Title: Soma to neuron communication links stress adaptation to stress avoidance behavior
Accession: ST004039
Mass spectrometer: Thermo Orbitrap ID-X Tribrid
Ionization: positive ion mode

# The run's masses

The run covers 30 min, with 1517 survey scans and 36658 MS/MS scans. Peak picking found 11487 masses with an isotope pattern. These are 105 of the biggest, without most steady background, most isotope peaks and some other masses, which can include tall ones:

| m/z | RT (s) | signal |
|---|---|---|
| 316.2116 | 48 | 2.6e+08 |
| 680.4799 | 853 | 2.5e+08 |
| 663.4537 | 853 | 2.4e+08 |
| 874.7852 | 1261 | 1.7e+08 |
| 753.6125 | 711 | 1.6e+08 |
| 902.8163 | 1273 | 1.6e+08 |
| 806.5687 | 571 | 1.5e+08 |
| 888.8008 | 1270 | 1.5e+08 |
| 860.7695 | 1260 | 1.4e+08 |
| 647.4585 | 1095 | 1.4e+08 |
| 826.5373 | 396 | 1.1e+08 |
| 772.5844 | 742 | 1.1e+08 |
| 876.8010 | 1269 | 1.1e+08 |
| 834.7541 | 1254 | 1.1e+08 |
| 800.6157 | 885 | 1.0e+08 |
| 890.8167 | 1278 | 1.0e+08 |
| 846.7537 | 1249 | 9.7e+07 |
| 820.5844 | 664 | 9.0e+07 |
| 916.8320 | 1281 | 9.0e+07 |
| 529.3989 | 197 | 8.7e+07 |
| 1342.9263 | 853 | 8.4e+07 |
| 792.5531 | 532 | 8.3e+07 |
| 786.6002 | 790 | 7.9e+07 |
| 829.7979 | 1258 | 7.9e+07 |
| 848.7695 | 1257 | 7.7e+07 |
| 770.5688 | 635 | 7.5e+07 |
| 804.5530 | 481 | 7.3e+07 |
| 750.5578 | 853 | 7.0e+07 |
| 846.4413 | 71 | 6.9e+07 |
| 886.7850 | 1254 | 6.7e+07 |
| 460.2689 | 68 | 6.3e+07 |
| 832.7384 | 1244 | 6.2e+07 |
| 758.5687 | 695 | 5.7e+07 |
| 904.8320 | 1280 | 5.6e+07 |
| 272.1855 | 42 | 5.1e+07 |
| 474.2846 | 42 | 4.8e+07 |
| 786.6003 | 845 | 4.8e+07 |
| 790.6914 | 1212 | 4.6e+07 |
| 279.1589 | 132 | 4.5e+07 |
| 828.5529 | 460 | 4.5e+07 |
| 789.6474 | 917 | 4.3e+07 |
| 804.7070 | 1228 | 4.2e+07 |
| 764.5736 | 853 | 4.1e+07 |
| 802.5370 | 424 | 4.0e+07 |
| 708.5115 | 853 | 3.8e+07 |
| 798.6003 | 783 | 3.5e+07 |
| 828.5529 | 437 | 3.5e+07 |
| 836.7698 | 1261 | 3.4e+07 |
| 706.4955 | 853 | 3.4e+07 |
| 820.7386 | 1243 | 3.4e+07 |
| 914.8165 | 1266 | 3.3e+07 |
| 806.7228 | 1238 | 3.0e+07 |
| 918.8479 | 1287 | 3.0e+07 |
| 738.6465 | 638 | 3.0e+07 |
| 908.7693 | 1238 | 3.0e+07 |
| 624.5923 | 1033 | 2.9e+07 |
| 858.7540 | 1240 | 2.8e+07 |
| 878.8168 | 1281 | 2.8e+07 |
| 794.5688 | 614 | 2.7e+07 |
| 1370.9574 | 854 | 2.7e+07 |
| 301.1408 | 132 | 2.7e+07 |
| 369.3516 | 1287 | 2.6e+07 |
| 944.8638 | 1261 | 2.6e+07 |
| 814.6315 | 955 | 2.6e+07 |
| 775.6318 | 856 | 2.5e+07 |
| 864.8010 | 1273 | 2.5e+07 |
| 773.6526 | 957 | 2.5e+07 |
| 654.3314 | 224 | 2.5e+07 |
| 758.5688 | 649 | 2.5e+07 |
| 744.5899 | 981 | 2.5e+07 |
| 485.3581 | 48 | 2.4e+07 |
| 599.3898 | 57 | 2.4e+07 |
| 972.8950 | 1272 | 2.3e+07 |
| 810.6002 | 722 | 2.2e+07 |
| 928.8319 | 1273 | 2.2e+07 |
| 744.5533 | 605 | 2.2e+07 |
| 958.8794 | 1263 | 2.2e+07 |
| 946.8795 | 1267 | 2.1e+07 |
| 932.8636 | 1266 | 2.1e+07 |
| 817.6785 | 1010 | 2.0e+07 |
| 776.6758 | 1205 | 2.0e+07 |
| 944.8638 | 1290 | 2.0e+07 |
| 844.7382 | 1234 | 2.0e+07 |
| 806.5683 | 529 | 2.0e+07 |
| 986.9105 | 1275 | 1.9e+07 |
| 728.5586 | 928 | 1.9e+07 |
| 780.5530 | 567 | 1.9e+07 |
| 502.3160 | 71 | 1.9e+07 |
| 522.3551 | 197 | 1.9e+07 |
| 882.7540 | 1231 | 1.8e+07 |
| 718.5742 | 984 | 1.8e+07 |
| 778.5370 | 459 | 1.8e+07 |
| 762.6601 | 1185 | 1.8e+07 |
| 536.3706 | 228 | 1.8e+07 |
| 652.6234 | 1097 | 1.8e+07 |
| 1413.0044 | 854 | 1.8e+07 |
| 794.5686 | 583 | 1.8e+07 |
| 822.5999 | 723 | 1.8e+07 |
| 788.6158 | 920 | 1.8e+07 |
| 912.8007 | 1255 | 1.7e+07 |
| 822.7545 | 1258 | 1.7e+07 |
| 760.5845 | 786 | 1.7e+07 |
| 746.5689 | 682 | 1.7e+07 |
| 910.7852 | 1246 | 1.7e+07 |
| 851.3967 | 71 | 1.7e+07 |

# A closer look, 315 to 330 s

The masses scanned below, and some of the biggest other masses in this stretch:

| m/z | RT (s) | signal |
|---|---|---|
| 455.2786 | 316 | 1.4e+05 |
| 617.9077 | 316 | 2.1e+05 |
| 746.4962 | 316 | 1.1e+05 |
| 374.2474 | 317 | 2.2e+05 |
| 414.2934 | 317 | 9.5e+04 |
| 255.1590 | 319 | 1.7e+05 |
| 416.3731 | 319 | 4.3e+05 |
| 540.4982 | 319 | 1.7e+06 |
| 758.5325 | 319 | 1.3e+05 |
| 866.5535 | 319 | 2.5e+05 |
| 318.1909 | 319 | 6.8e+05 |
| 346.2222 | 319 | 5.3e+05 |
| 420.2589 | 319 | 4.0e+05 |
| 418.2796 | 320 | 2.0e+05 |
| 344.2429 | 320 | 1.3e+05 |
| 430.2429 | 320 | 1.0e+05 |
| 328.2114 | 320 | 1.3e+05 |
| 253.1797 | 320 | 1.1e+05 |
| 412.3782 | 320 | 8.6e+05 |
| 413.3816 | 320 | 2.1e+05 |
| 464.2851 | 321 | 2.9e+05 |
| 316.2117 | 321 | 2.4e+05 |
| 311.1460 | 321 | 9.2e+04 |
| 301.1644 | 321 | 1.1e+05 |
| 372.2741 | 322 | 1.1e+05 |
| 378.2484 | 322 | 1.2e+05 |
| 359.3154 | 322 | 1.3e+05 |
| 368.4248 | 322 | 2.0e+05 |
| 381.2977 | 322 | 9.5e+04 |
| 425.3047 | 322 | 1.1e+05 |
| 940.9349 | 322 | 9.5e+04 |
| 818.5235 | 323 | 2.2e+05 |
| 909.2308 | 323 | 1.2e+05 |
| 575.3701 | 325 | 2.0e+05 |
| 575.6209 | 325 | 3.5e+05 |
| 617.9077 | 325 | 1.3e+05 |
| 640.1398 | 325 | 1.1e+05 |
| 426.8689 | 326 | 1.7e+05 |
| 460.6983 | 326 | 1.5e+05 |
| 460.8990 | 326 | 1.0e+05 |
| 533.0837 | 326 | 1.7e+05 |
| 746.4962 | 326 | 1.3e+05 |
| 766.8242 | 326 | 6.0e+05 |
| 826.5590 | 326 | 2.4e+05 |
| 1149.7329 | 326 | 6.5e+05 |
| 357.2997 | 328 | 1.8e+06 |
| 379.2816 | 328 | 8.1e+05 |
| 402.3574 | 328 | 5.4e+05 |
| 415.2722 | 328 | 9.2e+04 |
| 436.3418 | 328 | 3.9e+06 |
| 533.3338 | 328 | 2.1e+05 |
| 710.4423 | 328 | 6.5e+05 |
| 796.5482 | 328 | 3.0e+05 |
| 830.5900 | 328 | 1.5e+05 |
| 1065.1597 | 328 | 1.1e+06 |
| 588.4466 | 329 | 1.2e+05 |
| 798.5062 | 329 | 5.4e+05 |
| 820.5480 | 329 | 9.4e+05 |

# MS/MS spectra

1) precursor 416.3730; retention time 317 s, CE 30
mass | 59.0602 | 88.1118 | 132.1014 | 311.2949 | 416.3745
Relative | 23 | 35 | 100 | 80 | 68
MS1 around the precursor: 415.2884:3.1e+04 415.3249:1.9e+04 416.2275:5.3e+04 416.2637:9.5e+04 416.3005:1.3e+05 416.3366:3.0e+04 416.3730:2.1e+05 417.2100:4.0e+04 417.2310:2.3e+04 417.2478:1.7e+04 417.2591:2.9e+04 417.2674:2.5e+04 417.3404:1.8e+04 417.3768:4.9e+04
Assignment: The ion is C24H50NO4+. (p = 0.92).
Annotated peaks:
416.3745 C24H50NO4+ (precursor)
311.2949 C20H39O2+ (loss of C4H11NO2)
132.1014 C6H14NO2+
88.1118 C5H14N+

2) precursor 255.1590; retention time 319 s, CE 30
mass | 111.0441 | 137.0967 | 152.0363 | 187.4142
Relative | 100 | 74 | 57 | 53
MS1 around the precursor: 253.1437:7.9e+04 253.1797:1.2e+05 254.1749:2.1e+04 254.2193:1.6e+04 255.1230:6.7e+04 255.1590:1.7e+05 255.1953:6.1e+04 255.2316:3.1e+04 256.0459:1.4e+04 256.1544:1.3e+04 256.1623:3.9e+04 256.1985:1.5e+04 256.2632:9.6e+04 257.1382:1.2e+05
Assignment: Best ion formula, uncertain: C14H23O4+. A better scan would help confirm this. (p = 0.76).
Annotated peaks:
137.0967 C9H13O+ (loss of C5H10O3)
111.0441 C6H7O2+ (loss of C8H16O2)
Possible structures for C14H22O4 [M+H]+ (probability):
0.13 CCOC(=O)C1=CC(OC(CC)CC)C2OC2C1
0.06 Tricholactone, COC1=CC(=O)OC(C(C)CC(C)CC(C)=O)C1
0.81 not listed

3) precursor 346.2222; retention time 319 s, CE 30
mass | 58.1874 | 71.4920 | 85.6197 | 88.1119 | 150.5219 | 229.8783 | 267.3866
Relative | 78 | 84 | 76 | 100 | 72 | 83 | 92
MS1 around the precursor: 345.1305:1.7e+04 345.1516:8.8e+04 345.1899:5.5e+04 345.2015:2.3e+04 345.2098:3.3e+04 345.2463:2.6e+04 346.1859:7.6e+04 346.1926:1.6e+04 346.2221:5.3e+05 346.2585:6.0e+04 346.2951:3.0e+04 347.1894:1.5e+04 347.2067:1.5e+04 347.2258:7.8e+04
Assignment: Best ion formula, uncertain: C17H32NO6+. A better scan would help confirm this. Much of the strong signal is not assigned to this ion.

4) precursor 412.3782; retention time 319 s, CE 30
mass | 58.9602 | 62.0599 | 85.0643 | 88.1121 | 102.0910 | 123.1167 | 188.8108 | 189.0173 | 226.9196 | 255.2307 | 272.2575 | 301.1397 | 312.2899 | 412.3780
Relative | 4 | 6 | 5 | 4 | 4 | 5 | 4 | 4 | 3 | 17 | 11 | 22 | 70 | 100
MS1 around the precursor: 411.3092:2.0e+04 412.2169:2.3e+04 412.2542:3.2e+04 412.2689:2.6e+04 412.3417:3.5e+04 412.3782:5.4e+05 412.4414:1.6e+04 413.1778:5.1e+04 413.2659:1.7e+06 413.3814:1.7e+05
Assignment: Ion C25H50NO3+, likely [M+H]+ of C25H49NO3; structure open. (p = 0.83).
Annotated peaks:
412.3780 C25H50NO3+ (precursor)
312.2899 C19H38NO2+ (loss of C6H12O)
272.2575 C16H34NO2+ (loss of C9H16O)
255.2307 C16H31O2+ (loss of C9H19NO)
123.1167 C9H15+
102.0910 C5H12NO+
88.1121 C5H14N+
85.0643 C5H9O+
62.0599 C2H8NO+
Possible structures for C25H49NO3 [M+H]+ (probability):
0.19 CCCCCCCCCCCCCC(=O)OCCN1C(C)(C)CC(O)CC1(C)C (in silico)
0.81 not listed

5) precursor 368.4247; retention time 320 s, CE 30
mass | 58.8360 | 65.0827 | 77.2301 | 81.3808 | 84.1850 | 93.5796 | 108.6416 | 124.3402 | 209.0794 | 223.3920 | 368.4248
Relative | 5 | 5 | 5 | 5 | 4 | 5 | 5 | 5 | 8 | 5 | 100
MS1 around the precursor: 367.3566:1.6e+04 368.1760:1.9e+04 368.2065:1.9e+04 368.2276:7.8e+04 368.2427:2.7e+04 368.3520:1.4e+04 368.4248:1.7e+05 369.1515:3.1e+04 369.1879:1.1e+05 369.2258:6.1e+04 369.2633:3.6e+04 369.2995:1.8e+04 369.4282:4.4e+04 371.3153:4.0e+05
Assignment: Best ion formula, uncertain: C25H54N+. A better scan would help confirm this. The spectrum may be mixed.

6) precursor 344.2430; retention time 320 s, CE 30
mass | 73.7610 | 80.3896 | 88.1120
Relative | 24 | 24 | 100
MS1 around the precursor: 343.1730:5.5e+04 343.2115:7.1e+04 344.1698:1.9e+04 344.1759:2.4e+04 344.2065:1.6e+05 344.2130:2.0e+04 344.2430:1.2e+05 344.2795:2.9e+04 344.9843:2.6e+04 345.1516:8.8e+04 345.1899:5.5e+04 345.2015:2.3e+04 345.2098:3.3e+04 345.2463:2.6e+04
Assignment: Best ion formula, uncertain: C18H34NO5+. A better scan would help confirm this. (p = 0.73) The spectrum may be mixed.
Annotated peaks:
88.1120 C5H14N+

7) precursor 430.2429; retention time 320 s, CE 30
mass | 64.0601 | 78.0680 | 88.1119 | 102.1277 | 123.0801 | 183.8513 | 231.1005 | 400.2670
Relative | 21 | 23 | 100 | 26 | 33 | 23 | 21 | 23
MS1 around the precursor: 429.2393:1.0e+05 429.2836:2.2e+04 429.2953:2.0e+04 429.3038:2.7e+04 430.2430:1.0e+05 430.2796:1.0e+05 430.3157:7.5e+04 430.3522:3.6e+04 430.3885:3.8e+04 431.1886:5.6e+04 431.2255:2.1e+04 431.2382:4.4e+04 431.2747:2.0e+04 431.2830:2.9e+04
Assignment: By mass alone: 123.0801 C8H11O+, 102.1277 C6H16N+, 88.1119 C5H14N+. Formula: undetermined. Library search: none. The spectrum may be mixed.

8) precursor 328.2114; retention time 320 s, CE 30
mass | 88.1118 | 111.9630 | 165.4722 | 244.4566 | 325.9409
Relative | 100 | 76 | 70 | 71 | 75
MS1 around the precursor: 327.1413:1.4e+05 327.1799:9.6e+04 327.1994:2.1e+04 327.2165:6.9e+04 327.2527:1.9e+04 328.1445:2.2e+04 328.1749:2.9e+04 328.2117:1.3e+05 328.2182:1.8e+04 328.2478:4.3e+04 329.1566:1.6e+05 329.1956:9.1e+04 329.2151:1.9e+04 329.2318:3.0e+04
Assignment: Best ion formula, uncertain: C17H30NO5+. This ion alone may not settle the call. Much of the strong signal is not assigned to this ion. The spectrum may be mixed.

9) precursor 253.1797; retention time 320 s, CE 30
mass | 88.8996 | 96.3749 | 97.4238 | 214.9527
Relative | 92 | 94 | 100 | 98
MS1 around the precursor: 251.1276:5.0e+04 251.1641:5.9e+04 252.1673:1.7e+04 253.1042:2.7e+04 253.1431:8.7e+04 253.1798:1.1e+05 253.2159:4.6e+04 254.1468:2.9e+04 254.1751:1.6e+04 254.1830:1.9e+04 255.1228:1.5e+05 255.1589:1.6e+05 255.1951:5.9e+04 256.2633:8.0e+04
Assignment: The ion is C15H25O3+. A better scan would help confirm this. Much of the strong signal is not assigned to this ion. The spectrum may be mixed.

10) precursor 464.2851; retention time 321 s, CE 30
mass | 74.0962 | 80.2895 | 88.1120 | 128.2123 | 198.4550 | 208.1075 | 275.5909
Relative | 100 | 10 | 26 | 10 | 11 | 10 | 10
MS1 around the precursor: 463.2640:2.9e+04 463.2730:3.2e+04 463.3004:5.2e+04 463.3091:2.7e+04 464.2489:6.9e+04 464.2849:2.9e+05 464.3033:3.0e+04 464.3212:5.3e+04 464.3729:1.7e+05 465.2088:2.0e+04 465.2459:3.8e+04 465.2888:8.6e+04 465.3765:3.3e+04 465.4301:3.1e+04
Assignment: Best ion formula, uncertain: C22H42NO9+. This ion alone may not settle the call. (p = 0.75) The spectrum may be mixed.
Annotated peaks:
88.1120 C5H14N+
74.0962 C4H12N+

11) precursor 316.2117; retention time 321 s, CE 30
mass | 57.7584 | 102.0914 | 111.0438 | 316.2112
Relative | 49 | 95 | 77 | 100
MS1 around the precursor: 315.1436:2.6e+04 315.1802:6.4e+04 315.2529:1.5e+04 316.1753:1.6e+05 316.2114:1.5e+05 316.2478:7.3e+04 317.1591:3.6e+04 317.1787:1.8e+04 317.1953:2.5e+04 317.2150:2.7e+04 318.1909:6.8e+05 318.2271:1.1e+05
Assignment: The ion is C16H30NO5+. A better scan would help confirm this. (p = 0.92) The spectrum may be mixed.
Annotated peaks:
316.2112 C16H30NO5+ (precursor)
111.0438 C6H7O2+
102.0914 C5H12NO+

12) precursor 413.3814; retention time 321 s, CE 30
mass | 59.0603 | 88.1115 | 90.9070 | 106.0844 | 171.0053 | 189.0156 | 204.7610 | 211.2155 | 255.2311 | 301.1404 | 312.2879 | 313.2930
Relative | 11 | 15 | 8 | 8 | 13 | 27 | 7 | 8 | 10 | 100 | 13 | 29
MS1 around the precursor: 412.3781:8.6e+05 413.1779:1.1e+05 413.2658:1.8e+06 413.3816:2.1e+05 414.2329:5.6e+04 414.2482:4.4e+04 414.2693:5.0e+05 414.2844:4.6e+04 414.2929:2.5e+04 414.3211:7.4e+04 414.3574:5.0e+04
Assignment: Best ion formula, uncertain: C25H50NO3+. The selected precursor is its M+1 isotope peak. The spectrum may be mixed.

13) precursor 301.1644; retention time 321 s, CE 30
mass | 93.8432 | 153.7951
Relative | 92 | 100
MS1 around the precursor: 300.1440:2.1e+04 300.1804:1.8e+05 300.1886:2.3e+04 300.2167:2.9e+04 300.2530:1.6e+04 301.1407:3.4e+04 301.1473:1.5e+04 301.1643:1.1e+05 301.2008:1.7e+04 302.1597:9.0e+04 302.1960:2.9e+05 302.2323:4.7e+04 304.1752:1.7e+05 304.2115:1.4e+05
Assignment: Best ion formula, uncertain: C15H25O6+. This ion alone may not settle the call. Much of the strong signal is not assigned to this ion.

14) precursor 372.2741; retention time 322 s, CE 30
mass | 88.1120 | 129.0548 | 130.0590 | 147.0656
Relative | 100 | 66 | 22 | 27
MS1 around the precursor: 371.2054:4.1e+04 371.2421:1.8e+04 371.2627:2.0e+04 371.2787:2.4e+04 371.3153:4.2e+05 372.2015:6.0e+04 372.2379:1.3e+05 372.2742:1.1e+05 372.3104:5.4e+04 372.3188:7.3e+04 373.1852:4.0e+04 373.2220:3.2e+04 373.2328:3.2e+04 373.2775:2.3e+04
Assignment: The ion is C20H38NO5+. (p = 0.96).
Annotated peaks:
147.0656 C6H11O4+
129.0548 C6H9O3+
88.1120 C5H14N+

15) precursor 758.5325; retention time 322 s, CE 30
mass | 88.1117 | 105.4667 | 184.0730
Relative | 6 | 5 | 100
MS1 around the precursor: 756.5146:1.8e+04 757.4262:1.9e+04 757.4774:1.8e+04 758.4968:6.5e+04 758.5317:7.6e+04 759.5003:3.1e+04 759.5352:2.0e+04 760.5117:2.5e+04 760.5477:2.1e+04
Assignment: Best ion formula, uncertain: C41H77NO9P+.
Annotated peaks:
184.0730 C5H15NO4P+
88.1117 C5H14N+

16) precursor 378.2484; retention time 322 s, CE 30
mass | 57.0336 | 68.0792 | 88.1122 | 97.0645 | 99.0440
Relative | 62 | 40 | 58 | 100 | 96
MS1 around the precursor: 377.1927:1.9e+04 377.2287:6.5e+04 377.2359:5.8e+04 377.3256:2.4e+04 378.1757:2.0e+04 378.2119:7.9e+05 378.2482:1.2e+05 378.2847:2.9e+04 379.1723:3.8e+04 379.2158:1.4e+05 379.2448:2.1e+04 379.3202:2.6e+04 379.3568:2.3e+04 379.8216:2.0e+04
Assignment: The ion is C18H36NO7+. (p = 0.93).
Annotated peaks:
99.0440 C5H7O2+
97.0645 C6H9O+
88.1122 C5H14N+
57.0336 C3H5O+

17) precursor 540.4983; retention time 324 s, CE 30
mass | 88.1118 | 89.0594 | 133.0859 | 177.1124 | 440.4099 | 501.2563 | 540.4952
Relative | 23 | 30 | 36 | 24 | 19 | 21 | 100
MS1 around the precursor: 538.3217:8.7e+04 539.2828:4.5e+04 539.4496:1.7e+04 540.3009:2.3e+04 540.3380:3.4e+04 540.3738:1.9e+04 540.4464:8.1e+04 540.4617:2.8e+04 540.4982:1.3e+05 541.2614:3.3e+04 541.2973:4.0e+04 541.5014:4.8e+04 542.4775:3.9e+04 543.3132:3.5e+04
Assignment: Best ion formula, uncertain: C33H66NO4+. A better scan would help confirm this. (p = 0.88) The spectrum may be mixed.
Annotated peaks:
540.4952 C33H66NO4+ (precursor)
440.4099 C27H54NO3+ (loss of C6H12O)
88.1118 C5H14N+

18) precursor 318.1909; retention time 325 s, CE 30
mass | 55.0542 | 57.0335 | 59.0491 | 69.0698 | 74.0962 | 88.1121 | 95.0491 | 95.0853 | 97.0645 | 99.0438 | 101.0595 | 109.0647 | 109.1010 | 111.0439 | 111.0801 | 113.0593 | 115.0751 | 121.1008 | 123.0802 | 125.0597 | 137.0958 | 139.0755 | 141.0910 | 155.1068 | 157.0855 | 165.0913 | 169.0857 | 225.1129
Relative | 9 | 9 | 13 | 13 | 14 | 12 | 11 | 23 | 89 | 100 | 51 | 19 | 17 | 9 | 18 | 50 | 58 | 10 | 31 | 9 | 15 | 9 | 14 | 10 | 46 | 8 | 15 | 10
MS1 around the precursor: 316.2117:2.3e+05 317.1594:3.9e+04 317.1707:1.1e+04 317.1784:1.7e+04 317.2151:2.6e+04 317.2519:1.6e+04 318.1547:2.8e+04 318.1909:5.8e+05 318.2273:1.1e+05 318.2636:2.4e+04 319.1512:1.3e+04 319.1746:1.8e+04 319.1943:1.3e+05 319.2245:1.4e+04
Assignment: The ion is C15H28NO6+. (p = 0.94).
Annotated peaks:
169.0857 C9H13O3+ (loss of C6H15NO3)
165.0913 C10H13O2+
157.0855 C8H13O3+ (loss of C7H15NO3)
155.1068 C9H15O2+ (loss of C6H13NO4)
141.0910 C8H13O2+ (loss of C7H15NO4)
139.0755 C8H11O2+ (loss of C7H17NO4)
137.0958 C9H13O+ (loss of C6H15NO5)
125.0597 C7H9O2+ (loss of C8H19NO4)
123.0802 C8H11O+ (loss of C7H17NO5)
121.1008 C9H13+ (loss of C6H15NO6)
115.0751 C6H11O2+
113.0593 C6H9O2+
111.0801 C7H11O+
111.0439 C6H7O2+
109.1010 C8H13+
109.0647 C7H9O+
101.0595 C5H9O2+
99.0438 C5H7O2+
97.0645 C6H9O+
95.0853 C7H11+
95.0491 C6H7O+
69.0698 C5H9+
59.0491 C3H7O+
57.0335 C3H5O+
55.0542 C4H7+

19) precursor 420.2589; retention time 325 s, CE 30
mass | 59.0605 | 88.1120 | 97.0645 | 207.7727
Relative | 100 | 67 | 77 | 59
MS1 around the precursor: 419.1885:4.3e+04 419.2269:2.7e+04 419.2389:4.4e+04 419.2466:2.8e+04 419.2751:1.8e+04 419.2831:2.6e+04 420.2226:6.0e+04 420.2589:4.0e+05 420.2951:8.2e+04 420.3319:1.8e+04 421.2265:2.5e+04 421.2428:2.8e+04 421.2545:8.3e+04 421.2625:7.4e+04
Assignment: Best ion formula, uncertain: C20H38NO8+. A better scan would help confirm this. Much of the strong signal is not assigned to this ion.

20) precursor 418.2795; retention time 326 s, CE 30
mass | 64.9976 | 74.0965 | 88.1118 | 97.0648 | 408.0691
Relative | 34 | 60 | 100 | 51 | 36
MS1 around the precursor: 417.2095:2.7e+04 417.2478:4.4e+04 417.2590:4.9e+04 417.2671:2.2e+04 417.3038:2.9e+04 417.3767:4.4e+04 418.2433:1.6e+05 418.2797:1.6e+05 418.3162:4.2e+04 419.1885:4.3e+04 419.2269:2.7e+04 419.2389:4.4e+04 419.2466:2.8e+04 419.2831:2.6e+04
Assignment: Best ion formula, uncertain: C21H40NO7+. A better scan would help confirm this. (p = 0.89) The spectrum may be mixed.
Annotated peaks:
97.0648 C6H9O+
88.1118 C5H14N+
74.0965 C4H12N+

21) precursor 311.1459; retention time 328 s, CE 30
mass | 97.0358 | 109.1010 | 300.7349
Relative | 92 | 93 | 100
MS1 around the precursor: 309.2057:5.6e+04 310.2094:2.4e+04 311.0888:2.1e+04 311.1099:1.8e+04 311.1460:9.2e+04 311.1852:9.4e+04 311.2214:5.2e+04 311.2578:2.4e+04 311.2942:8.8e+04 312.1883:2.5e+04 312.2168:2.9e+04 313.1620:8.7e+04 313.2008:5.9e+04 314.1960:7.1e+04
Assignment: Best ion formula, uncertain: C14H24NaO6+. This ion alone may not settle the call. The spectrum may be mixed.

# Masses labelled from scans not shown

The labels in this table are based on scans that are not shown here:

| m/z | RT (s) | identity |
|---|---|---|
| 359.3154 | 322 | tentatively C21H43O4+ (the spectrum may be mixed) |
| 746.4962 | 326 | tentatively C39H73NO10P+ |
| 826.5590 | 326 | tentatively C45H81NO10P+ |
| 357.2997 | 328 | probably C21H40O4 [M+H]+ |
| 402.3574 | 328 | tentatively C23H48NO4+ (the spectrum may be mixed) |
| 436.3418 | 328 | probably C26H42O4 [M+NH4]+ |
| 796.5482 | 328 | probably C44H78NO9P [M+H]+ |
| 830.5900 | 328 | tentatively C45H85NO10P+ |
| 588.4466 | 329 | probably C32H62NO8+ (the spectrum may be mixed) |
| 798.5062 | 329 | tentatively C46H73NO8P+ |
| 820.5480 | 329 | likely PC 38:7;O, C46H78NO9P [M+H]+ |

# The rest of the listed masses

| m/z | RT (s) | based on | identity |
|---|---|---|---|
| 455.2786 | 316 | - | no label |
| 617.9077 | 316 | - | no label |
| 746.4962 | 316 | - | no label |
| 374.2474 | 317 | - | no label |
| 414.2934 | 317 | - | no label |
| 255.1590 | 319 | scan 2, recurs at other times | tentatively C14H23O4+ (perhaps background, or a peak's tail) |
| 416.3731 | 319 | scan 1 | C24H50NO4+ |
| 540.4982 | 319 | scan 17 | tentatively C33H66NO4+ (the spectrum may be mixed) |
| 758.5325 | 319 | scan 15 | tentatively C41H77NO9P+ |
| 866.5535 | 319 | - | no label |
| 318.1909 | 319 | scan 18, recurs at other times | C15H28NO6+ (perhaps background, or a peak's tail) |
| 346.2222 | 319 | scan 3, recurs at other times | tentatively C17H32NO6+ (the spectrum may be mixed) (perhaps background, or a peak's tail) |
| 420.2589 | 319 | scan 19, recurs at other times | tentatively C20H38NO8+ (the spectrum may be mixed) (perhaps background, or a peak's tail) |
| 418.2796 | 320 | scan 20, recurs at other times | tentatively C21H40NO7+ (the spectrum may be mixed) (perhaps background, or a peak's tail) |
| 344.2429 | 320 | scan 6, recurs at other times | tentatively C18H34NO5+ (the spectrum may be mixed) (perhaps background, or a peak's tail) |
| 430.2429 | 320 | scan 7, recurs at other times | no label (perhaps background, or a peak's tail) |
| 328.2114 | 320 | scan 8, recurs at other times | tentatively C17H30NO5+ (the spectrum may be mixed) (perhaps background, or a peak's tail) |
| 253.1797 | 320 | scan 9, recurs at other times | probably C15H25O3+ (the spectrum may be mixed) (perhaps background, or a peak's tail) |
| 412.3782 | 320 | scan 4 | probably C25H49NO3 [M+H]+ |
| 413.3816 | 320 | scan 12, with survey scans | probably an isotope peak of 412.3782 |
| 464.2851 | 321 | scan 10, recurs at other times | tentatively C22H42NO9+ (the spectrum may be mixed) (perhaps background, or a peak's tail) |
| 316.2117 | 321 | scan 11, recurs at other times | probably C16H30NO5+ (the spectrum may be mixed) (perhaps background, or a peak's tail) |
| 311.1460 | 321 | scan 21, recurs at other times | tentatively C14H24NaO6+ (the spectrum may be mixed) (perhaps background, or a peak's tail) |
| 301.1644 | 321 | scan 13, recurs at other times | tentatively C15H25O6+ (the spectrum may be mixed) (perhaps background, or a peak's tail) |
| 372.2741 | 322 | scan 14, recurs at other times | C20H38NO5+ (perhaps background, or a peak's tail) |
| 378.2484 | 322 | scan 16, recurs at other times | C18H36NO7+ (perhaps background, or a peak's tail) |
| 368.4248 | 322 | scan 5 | tentatively C25H54N+ (the spectrum may be mixed) |
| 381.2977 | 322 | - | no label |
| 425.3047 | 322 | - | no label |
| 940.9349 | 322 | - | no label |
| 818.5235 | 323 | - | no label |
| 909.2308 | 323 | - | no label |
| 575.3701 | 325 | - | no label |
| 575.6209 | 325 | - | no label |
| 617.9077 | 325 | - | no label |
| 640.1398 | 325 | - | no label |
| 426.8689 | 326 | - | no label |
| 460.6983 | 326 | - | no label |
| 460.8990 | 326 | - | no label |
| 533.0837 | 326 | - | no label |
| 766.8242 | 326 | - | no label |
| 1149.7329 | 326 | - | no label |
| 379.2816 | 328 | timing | probably [M+Na]+ of the molecule that gives 357.2997 (C21H40O4) |
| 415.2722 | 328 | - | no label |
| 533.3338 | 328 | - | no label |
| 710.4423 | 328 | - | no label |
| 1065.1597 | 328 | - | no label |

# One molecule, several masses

- At 328 s, 2 masses probably come from one molecule, C21H40O4: 357.2997 [M+H]+ and 379.2816 [M+Na]+.